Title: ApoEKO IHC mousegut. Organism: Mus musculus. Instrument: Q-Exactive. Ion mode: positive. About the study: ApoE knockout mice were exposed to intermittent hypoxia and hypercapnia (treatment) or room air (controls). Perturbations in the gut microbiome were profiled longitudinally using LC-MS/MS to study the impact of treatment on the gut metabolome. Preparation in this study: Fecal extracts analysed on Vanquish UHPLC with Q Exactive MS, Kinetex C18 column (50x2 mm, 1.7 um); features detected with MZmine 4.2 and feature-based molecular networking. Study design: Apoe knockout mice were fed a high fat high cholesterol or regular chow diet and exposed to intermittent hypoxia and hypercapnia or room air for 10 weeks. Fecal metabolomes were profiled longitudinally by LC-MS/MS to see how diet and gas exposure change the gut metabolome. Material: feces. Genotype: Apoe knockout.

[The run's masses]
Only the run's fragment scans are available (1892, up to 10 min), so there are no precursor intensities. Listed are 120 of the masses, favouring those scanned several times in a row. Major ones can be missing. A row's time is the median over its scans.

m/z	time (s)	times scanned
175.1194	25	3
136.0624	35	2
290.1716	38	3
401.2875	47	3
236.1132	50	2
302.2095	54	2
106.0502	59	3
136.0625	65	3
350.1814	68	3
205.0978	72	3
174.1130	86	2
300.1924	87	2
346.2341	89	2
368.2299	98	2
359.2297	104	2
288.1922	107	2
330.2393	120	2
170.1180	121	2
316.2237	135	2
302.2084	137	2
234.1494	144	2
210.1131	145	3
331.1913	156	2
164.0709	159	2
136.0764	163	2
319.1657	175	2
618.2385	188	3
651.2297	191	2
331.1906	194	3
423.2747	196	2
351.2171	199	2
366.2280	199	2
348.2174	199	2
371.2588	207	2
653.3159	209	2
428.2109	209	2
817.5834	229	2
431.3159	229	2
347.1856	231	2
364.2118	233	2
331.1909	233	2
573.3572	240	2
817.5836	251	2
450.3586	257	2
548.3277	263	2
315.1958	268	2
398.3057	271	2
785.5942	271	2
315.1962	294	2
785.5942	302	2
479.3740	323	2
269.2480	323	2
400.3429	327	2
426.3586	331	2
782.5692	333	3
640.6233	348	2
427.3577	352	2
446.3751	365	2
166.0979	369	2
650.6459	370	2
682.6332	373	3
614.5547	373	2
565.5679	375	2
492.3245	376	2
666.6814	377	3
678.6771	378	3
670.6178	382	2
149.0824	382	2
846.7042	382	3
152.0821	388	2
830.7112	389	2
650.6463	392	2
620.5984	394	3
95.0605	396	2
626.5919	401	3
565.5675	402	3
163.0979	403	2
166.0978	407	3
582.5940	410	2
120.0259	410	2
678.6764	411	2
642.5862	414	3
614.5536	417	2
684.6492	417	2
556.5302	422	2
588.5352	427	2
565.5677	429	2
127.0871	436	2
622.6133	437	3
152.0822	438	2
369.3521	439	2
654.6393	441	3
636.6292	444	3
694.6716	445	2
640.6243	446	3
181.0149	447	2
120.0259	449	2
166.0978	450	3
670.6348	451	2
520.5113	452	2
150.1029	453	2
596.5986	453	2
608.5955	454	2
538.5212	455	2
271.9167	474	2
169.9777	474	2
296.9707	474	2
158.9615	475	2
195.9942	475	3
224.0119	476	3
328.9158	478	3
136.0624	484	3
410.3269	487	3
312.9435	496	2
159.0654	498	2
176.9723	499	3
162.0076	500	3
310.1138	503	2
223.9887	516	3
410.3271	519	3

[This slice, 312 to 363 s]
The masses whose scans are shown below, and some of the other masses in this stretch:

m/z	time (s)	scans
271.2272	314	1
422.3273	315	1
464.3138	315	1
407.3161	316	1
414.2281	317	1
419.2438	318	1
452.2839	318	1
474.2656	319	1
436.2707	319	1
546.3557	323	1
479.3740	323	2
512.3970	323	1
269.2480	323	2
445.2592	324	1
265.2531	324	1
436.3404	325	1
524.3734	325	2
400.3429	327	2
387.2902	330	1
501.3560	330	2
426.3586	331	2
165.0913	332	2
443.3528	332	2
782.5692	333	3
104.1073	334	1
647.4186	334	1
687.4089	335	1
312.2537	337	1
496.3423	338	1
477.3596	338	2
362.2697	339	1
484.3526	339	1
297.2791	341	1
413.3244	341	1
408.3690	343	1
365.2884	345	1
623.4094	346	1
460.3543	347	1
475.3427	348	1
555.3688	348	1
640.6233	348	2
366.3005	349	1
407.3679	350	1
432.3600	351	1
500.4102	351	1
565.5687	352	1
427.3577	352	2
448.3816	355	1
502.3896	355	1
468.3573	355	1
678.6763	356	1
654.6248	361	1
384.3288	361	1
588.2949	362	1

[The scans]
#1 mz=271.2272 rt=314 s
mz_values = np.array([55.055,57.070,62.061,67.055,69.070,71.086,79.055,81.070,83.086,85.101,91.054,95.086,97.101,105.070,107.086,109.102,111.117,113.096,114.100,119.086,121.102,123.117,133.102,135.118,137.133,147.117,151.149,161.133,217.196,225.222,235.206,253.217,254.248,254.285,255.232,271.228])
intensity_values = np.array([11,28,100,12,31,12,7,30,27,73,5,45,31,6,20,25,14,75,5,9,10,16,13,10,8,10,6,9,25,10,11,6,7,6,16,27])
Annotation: C16H31O3+; most likely C16H30O3 as [M+H]+. No structure assigned. Likely class: Fatty Acyls.
Annotated peaks:
  55.055 = C4H7+
  57.070 = C4H9+
  67.055 = C5H7+
  69.070 = C5H9+
  71.086 = C5H11+
  79.055 = C6H7+
  81.070 = C6H9+
  83.086 = C6H11+
  85.101 = C6H13+
  91.054 = C7H7+
  95.086 = C7H11+
  97.101 = C7H13+
  105.070 = C8H9+
  107.086 = C8H11+
  109.102 = C8H13+
  111.117 = C8H15+
  113.096 = C7H13O+
  119.086 = C9H11+
  121.102 = C9H13+
  123.117 = C9H15+
  133.102 = C10H13+
  135.118 = C10H15+
  137.133 = C10H17+
  147.117 = C11H15+
  151.149 = C11H19+
  217.196 = C16H25+ loss of 3 H2O
  225.222 = C15H29O+ loss of CH2O2
  235.206 = C16H27O+ loss of 2 H2O
  253.217 = C16H29O2+ loss of H2O
  271.228 = C16H31O3+ (precursor)

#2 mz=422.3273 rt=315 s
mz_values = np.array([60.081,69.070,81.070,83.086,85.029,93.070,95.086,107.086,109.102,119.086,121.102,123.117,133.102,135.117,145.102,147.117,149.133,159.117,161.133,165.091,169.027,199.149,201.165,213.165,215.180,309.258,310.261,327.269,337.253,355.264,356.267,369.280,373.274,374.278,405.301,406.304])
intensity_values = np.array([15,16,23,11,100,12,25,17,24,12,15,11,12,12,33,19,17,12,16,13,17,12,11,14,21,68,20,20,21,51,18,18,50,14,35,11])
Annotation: Composition C25H44NO4+; not identified further. Likely class: Steroids and steroid derivatives.
Annotated peaks:
  69.070 = C5H9+
  81.070 = C6H9+
  83.086 = C6H11+
  85.029 = C4H5O2+
  93.070 = C7H9+
  95.086 = C7H11+
  107.086 = C8H11+
  109.102 = C8H13+
  119.086 = C9H11+
  121.102 = C9H13+
  123.117 = C9H15+
  133.102 = C10H13+
  135.117 = C10H15+
  145.102 = C11H13+
  147.117 = C11H15+
  149.133 = C11H17+
  159.117 = C12H15+
  161.133 = C12H17+
  165.091 = C10H13O2+
  199.149 = C15H19+
  201.165 = C15H21+
  213.165 = C16H21+
  215.180 = C16H23+
  309.258 = C23H33+
  327.269 = C23H35O+
  337.253 = C24H33O+
  355.264 = C24H35O2+
  369.280 = C25H37O2+ loss of 2 H2O + NH3
  373.274 = C24H37O3+
  405.301 = C25H41O4+ loss of NH3

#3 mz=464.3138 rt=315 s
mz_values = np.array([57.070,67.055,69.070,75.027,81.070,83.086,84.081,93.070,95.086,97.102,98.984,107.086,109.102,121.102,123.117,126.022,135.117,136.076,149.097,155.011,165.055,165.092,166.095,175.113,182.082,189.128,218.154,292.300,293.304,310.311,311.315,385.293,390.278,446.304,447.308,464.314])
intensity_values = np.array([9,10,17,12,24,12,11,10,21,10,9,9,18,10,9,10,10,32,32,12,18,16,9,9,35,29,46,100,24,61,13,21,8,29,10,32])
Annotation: C23H47NO6P+; most likely C23H46NO6P as [M+H]+. No structure assigned.
Annotated peaks:
  57.070 = C4H9+
  67.055 = C5H7+
  69.070 = C5H9+
  81.070 = C6H9+
  83.086 = C6H11+
  84.081 = C5H10N+
  93.070 = C7H9+
  95.086 = C7H11+
  97.102 = C7H13+
  98.984 = H4O4P+
  107.086 = C8H11+
  109.102 = C8H13+
  121.102 = C9H13+
  123.117 = C9H15+
  135.117 = C10H15+
  136.076 = C8H10NO+
  149.097 = C10H13O+
  155.011 = C3H8O5P+
  165.055 = C9H9O3+
  165.092 = C10H13O2+
  175.113 = C12H15O+
  182.082 = C9H12NO3+
  189.128 = C13H17O+
  218.154 = C14H20NO+
  292.300 = C20H38N+
  310.311 = C20H40NO+
  390.278 = C20H41NO4P+ loss of C3H6O2
  446.304 = C23H45NO5P+ loss of H2O
  464.314 = C23H47NO6P+ (precursor)

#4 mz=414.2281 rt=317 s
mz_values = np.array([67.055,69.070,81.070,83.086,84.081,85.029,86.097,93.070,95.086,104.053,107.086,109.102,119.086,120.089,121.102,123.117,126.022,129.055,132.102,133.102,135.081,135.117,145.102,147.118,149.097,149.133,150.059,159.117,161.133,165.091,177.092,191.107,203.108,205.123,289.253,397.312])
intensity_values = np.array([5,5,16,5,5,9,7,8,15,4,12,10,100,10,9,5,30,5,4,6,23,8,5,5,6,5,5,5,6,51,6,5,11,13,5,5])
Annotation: C24H32NO5+; most likely C24H28O5 as [M+NH4]+. No structure assigned. This scan alone may not settle the call.
Annotated peaks:
  67.055 = C5H7+
  69.070 = C5H9+
  81.070 = C6H9+
  83.086 = C6H11+
  85.029 = C4H5O2+
  93.070 = C7H9+
  95.086 = C7H11+
  107.086 = C8H11+
  109.102 = C8H13+
  119.086 = C9H11+
  121.102 = C9H13+
  123.117 = C9H15+
  129.055 = C6H9O3+
  133.102 = C10H13+
  135.081 = C9H11O+
  135.117 = C10H15+
  145.102 = C11H13+
  147.118 = C11H15+
  149.097 = C10H13O+
  149.133 = C11H17+
  159.117 = C12H15+
  161.133 = C12H17+
  165.091 = C10H13O2+
  177.092 = C11H13O2+
  191.107 = C12H15O2+
  203.108 = C13H15O2+
  205.123 = C13H17O2+

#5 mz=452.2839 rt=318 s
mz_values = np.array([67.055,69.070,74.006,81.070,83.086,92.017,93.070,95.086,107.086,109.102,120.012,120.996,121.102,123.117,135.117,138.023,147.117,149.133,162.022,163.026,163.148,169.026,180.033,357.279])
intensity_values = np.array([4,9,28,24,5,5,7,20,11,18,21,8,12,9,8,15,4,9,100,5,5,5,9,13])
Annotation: Tentatively CC(=O)NC(CS(=O)CC=C(C)CCC=C(C)CCC=C(C)CCC=C(C)C)C(=O)O (C25H41NO4S, [M+H]+).
Annotated peaks:
  67.055 = C5H7+
  69.070 = C5H9+
  74.006 = C2H4NS+
  81.070 = C6H9+
  83.086 = C6H11+
  92.017 = C2H6NOS+
  93.070 = C7H9+
  95.086 = C7H11+
  107.086 = C8H11+
  109.102 = C8H13+
  120.012 = C3H6NO2S+
  120.996 = C3H5O3S+
  121.102 = C9H13+
  123.117 = C9H15+
  135.117 = C10H15+
  138.023 = C3H8NO3S+
  147.117 = C11H15+
  149.133 = C11H17+
  162.022 = C5H8NO3S+
  163.148 = C12H19+
  180.033 = C5H10NO4S+
  357.279 = C24H37O2+ loss of CH5NO2S
Possible structures for C25H41NO4S [M+H]+ (probability):
  CC(=O)NC(CS(=O)CC=C(C)CCC=C(C)CCC=C(C)CCC=C(C)C)C(=O)O: 52%
  something else: 48%

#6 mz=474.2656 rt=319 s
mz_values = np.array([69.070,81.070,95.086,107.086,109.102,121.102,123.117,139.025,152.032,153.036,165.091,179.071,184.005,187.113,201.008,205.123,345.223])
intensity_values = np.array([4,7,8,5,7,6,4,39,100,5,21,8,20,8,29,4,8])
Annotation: Comes out with scan 5, and the two masses fit one molecule, C25H41NO4S, as [M+H]+ there and [M+Na]+ here. That would make the ion C25H41NNaO4S+.
Annotated peaks:
  69.070 = C5H9+
  81.070 = C6H9+
  95.086 = C7H11+
  107.086 = C8H11+
  109.102 = C8H13+
  121.102 = C9H13+
  123.117 = C9H15+
  152.032 = C5H7NNaO3+
  165.091 = C10H13O2+
  179.071 = C10H11O3+
  184.005 = C5H7NNaO3S+
  187.113 = C13H15O+
  205.123 = C13H17O2+
  345.223 = C20H34NaOS+
Possible structures for C25H41NO4S [M+Na]+ (probability):
  CC(=O)NC(CS(=O)CC=C(C)CCC=C(C)CCC=C(C)CCC=C(C)C)C(=O)O: 48%
  something else: 52%

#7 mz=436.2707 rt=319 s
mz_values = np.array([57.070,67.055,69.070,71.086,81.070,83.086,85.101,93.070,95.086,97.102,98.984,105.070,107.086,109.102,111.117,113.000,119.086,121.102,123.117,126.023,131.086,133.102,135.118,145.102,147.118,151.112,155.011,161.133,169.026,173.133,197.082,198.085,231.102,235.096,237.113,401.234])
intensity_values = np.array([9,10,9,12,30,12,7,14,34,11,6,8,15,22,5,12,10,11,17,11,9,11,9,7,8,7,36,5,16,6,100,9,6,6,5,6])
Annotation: C24H38NO6+; most likely C24H34O6 as [M+NH4]+. No structure assigned.
Annotated peaks:
  57.070 = C4H9+
  67.055 = C5H7+
  69.070 = C5H9+
  71.086 = C5H11+
  81.070 = C6H9+
  83.086 = C6H11+
  85.101 = C6H13+
  93.070 = C7H9+
  95.086 = C7H11+
  97.102 = C7H13+
  105.070 = C8H9+
  107.086 = C8H11+
  109.102 = C8H13+
  111.117 = C8H15+
  119.086 = C9H11+
  121.102 = C9H13+
  123.117 = C9H15+
  131.086 = C10H11+
  133.102 = C10H13+
  135.118 = C10H15+
  145.102 = C11H13+
  147.118 = C11H15+
  151.112 = C10H15O+
  161.133 = C12H17+
  173.133 = C13H17+
  197.082 = C10H13O4+
  231.102 = C14H15O3+
  235.096 = C13H15O4+
  237.113 = C13H17O4+
  401.234 = C24H33O5+ loss of H2O + NH3

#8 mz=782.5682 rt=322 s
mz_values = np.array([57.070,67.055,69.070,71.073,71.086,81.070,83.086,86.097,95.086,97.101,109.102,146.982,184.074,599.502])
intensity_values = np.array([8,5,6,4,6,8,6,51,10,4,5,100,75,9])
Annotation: C42H82NNaO8P+; most likely C42H82NO8P as [M+Na]+. No structure assigned. Likely class: Glycerophospholipids.
Annotated peaks:
  57.070 = C4H9+
  67.055 = C5H7+
  69.070 = C5H9+
  71.086 = C5H11+
  81.070 = C6H9+
  83.086 = C6H11+
  86.097 = C5H12N+
  95.086 = C7H11+
  97.101 = C7H13+
  109.102 = C8H13+
  146.982 = C2H5NaO4P+
  599.502 = C37H68NaO4+

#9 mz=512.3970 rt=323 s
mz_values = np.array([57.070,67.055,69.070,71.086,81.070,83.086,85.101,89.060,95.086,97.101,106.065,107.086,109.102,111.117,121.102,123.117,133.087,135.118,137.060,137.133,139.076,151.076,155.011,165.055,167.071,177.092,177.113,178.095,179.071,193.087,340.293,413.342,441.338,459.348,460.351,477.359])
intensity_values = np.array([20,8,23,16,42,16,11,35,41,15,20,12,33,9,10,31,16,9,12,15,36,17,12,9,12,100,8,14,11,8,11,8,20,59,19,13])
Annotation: Tentative composition C29H54NO6+. This scan alone may not settle the call.
Annotated peaks:
  57.070 = C4H9+
  67.055 = C5H7+
  69.070 = C5H9+
  71.086 = C5H11+
  81.070 = C6H9+
  83.086 = C6H11+
  85.101 = C6H13+
  95.086 = C7H11+
  97.101 = C7H13+
  107.086 = C8H11+
  109.102 = C8H13+
  111.117 = C8H15+
  121.102 = C9H13+
  123.117 = C9H15+
  135.118 = C10H15+
  137.060 = C8H9O2+
  137.133 = C10H17+
  139.076 = C8H11O2+
  151.076 = C9H11O2+
  165.055 = C9H9O3+
  167.071 = C9H11O3+
  177.092 = C11H13O2+
  179.071 = C10H11O3+
  193.087 = C11H13O3+
  413.342 = C28H45O2+
  441.338 = C29H45O3+
  459.348 = C29H47O4+ loss of 2 H2O + NH3
  477.359 = C29H49O5+ loss of H2O + NH3

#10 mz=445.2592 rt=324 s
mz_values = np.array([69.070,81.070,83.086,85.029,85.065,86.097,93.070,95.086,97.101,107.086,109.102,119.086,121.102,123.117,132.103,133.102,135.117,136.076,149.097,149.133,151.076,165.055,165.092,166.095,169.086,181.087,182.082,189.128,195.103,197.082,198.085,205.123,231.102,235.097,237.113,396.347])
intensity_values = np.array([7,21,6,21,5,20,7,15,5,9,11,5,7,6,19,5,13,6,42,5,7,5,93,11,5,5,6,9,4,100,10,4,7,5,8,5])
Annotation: Small ions: 149.097 C10H13O+, 136.076 C8H10NO+, 135.117 C10H15+, 133.102 C10H13+, 132.103 C6H14NO2+, 123.117 C9H15+, 121.102 C9H13+, 109.102 C8H13+, 107.086 C8H11+, 97.101 C7H13+, 95.086 C7H11+, 93.070 C7H9+, 86.097 C5H12N+, 85.029 C4H5O2+, 83.086 C6H11+, 81.070 C6H9+, 69.070 C5H9+.

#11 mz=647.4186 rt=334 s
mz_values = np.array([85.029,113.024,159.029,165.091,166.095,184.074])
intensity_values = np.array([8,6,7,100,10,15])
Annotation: Small ions: 159.029 C6H7O5+, 113.024 C5H5O3+, 85.029 C4H5O2+.

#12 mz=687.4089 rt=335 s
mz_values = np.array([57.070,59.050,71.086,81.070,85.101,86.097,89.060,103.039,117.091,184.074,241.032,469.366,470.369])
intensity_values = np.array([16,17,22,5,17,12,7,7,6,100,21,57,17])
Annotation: Small ions: 117.091 C6H13O2+, 103.039 C4H7O3+, 89.060 C4H9O2+, 86.097 C5H12N+, 85.101 C6H13+, 71.086 C5H11+, 59.050 C3H7O+, 57.070 C4H9+.

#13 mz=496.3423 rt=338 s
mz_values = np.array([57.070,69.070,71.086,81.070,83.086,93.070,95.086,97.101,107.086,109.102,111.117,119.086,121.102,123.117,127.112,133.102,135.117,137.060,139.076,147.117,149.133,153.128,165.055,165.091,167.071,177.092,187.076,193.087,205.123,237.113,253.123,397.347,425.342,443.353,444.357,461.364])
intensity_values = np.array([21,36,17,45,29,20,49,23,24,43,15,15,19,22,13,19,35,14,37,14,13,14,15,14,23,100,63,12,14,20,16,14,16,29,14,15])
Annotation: Tentative composition C24H51NO7P+. This scan alone may not settle the call.
Annotated peaks:
  57.070 = C4H9+
  69.070 = C5H9+
  71.086 = C5H11+
  81.070 = C6H9+
  83.086 = C6H11+
  93.070 = C7H9+
  95.086 = C7H11+
  97.101 = C7H13+
  107.086 = C8H11+
  109.102 = C8H13+
  111.117 = C8H15+
  119.086 = C9H11+
  121.102 = C9H13+
  123.117 = C9H15+
  127.112 = C8H15O+
  133.102 = C10H13+
  135.117 = C10H15+
  137.060 = C8H9O2+
  139.076 = C8H11O2+
  147.117 = C11H15+
  149.133 = C11H17+
  153.128 = C10H17O+
  165.055 = C9H9O3+
  165.091 = C10H13O2+
  167.071 = C9H11O3+
  177.092 = C11H13O2+
  187.076 = C12H11O2+
  193.087 = C11H13O3+
  205.123 = C13H17O2+
  237.113 = C13H17O4+

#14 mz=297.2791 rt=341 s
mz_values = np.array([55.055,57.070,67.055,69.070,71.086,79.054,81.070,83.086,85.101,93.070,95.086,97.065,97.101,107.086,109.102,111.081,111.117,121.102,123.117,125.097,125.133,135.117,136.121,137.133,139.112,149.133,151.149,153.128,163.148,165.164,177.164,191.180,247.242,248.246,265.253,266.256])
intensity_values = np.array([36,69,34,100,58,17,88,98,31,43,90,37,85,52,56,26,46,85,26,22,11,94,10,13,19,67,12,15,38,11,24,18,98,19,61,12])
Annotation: Tentatively the lipid FA 18:1 methyl ester (C19H36O2, [M+H]+).
Annotated peaks:
  55.055 = C4H7+
  57.070 = C4H9+
  67.055 = C5H7+
  69.070 = C5H9+
  71.086 = C5H11+
  79.054 = C6H7+
  81.070 = C6H9+
  83.086 = C6H11+
  85.101 = C6H13+
  93.070 = C7H9+
  95.086 = C7H11+
  97.065 = C6H9O+
  97.101 = C7H13+
  107.086 = C8H11+
  109.102 = C8H13+
  111.081 = C7H11O+
  111.117 = C8H15+
  121.102 = C9H13+
  123.117 = C9H15+
  125.097 = C8H13O+
  125.133 = C9H17+
  135.117 = C10H15+
  137.133 = C10H17+
  139.112 = C9H15O+
  149.133 = C11H17+
  151.149 = C11H19+
  153.128 = C10H17O+
  163.148 = C12H19+
  165.164 = C12H21+
  247.242 = C18H31+
  265.253 = C18H33O+ loss of CH4O

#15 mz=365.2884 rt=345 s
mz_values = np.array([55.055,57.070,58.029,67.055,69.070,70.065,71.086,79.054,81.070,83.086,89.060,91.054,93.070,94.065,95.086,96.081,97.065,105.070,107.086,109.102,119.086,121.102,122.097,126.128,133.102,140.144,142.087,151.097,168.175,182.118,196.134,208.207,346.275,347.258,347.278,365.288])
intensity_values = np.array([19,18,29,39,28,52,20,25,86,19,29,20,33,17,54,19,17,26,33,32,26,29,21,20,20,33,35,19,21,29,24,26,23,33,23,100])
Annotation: Mass differences fit H2O to 347.278. Small ions: 168.175 C11H22N+, 151.097 C6H15O4+, 142.087 C7H12NO2+, 140.144 C9H18N+, 133.102 C10H13+, 126.128 C8H16N+, 122.097 C8H12N+, 121.102 C9H13+, 119.086 C9H11+, 109.102 C8H13+, 107.086 C8H11+, 105.070 C8H9+, 97.065 C6H9O+, 96.081 C6H10N+, 95.086 C7H11+, 94.065 C6H8N+, 93.070 C7H9+, 91.054 C7H7+, 89.060 C4H9O2+, 83.086 C6H11+, 81.070 C6H9+, 79.054 C6H7+, 71.086 C5H11+, 70.065 C4H8N+, 69.070 C5H9+, 67.055 C5H7+, 58.029 C2H4NO+, 57.070 C4H9+, 55.055 C4H7+.

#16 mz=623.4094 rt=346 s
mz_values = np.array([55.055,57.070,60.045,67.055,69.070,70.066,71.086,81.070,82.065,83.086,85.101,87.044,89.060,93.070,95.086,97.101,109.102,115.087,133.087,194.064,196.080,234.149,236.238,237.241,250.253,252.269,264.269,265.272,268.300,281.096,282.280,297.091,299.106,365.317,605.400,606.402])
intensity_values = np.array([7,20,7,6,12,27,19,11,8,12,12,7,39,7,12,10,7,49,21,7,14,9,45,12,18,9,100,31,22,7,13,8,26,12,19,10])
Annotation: Mass differences fit H2O to 605.400. Small ions: 133.087 C6H13O3+, 115.087 C5H11N2O+, 109.102 C8H13+, 97.101 C7H13+, 95.086 C7H11+, 93.070 C7H9+, 89.060 C4H9O2+, 87.044 C4H7O2+, 85.101 C6H13+, 83.086 C6H11+, 82.065 C5H8N+, 81.070 C6H9+, 71.086 C5H11+, 70.066 C4H8N+, 69.070 C5H9+, 67.055 C5H7+, 60.045 C2H6NO+, 57.070 C4H9+, 55.055 C4H7+.

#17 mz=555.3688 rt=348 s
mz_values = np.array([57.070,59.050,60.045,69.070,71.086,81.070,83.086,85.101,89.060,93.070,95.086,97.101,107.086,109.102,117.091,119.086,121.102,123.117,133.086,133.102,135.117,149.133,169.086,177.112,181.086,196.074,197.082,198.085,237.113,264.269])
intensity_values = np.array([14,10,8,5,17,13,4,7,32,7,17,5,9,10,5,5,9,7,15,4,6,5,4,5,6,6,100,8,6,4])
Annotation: Tentative composition C34H51O6+. This ion alone may not settle the call.
Annotated peaks:
  57.070 = C4H9+
  59.050 = C3H7O+
  69.070 = C5H9+
  71.086 = C5H11+
  81.070 = C6H9+
  83.086 = C6H11+
  85.101 = C6H13+
  93.070 = C7H9+
  95.086 = C7H11+
  97.101 = C7H13+
  107.086 = C8H11+
  109.102 = C8H13+
  117.091 = C6H13O2+
  119.086 = C9H11+
  121.102 = C9H13+
  123.117 = C9H15+
  133.102 = C10H13+
  135.117 = C10H15+
  149.133 = C11H17+
  169.086 = C9H13O3+
  181.086 = C10H13O3+
  197.082 = C10H13O4+
  237.113 = C13H17O4+

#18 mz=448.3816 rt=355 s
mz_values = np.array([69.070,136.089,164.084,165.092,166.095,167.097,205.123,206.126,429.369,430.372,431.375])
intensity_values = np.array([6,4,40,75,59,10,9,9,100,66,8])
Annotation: Mass differences fit H2O to 430.372. Small ions: 165.092 C10H13O2+, 69.070 C5H9+.

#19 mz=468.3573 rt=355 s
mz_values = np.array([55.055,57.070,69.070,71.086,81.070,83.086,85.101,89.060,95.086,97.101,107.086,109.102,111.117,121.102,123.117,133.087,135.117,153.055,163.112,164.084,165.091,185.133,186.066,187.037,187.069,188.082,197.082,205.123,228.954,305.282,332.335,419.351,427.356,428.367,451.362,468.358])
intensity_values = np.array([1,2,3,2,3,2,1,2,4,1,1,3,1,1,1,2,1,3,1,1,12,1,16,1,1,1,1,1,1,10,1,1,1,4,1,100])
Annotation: Small ions: 163.112 C11H15O+, 153.055 C8H9O3+, 135.117 C10H15+, 133.087 C6H13O3+, 109.102 C8H13+, 97.101 C7H13+, 95.086 C7H11+, 89.060 C4H9O2+, 83.086 C6H11+, 81.070 C6H9+, 71.086 C5H11+, 69.070 C5H9+, 57.070 C4H9+, 55.055 C4H7+.

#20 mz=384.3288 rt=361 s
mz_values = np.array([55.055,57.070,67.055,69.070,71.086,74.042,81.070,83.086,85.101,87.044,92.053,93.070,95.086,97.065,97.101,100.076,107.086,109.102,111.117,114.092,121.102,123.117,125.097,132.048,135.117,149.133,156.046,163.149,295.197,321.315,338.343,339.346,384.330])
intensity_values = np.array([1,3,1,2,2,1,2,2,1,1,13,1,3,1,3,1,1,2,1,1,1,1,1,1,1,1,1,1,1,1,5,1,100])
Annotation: Small ions: 163.149 C12H19+, 135.117 C10H15+, 125.097 C8H13O+, 109.102 C8H13+, 107.086 C8H11+, 100.076 C5H10NO+, 97.101 C7H13+, 95.086 C7H11+, 93.070 C7H9+, 83.086 C6H11+, 81.070 C6H9+, 71.086 C5H11+, 69.070 C5H9+, 67.055 C5H7+, 57.070 C4H9+, 55.055 C4H7+.

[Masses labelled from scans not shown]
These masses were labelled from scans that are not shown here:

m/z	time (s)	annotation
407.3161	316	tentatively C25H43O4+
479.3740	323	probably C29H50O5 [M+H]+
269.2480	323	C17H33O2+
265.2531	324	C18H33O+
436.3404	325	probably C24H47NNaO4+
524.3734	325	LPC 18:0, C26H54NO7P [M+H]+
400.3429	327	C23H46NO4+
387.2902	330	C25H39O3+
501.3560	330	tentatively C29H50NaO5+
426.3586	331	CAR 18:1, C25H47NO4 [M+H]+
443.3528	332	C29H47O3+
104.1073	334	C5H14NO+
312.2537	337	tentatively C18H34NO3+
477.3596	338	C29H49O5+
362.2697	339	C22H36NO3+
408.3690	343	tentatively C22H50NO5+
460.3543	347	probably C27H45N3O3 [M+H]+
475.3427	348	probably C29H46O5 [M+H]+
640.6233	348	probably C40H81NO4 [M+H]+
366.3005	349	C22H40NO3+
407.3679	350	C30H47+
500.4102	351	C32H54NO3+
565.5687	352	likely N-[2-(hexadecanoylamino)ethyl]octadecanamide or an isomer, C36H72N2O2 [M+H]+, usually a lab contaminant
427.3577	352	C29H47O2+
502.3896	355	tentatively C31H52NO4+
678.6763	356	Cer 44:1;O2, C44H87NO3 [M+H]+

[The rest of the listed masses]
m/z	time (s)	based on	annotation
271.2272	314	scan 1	probably C16H30O3 [M+H]+
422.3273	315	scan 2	C25H44NO4+
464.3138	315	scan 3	probably C23H46NO6P [M+H]+
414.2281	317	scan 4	probably C24H28O5 [M+NH4]+
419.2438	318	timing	probably [M+H]+ of the molecule that gives 436.2707 (C24H34O6)
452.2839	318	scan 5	tentatively CC(=O)NC(CS(=O)CC=C(C)CCC=C(C)CCC=C(C)CCC=C(C)C)C(=O)O, C25H41NO4S [M+H]+
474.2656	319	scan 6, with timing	probably [M+Na]+ of the molecule that gives 452.2839 (C25H41NO4S)
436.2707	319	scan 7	probably C24H34O6 [M+NH4]+
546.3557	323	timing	probably [M+Na]+ of the molecule that gives 524.3734 (LPC 18:0)
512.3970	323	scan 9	tentatively C29H54NO6+
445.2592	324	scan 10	unlabelled
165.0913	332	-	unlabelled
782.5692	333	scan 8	probably C42H82NO8P [M+Na]+
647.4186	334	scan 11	unlabelled
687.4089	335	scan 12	unlabelled
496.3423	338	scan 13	tentatively C24H51NO7P+
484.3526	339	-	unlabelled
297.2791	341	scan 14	tentatively FA 18:1 methyl ester, C19H36O2 [M+H]+
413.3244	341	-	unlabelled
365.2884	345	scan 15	unlabelled
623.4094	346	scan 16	unlabelled
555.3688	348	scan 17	tentatively C34H51O6+
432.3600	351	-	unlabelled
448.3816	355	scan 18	unlabelled
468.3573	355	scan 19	unlabelled
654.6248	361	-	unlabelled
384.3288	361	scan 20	unlabelled
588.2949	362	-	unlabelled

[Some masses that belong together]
- At 318 s, 2 masses probably come from one molecule, tentatively CC(=O)NC(CS(=O)CC=C(C)CCC=C(C)CCC=C(C)CCC=C(C)C)C(=O)O (C25H41NO4S): 452.2839 [M+H]+ and 474.2656 [M+Na]+.
- At 319 s, 2 masses probably come from one molecule, C24H34O6: 436.2707 [M+NH4]+ and 419.2438 [M+H]+.
- At 325 s, 2 masses probably come from one molecule, LPC 18:0 (C26H54NO7P): 524.3734 [M+H]+ and 546.3557 [M+Na]+.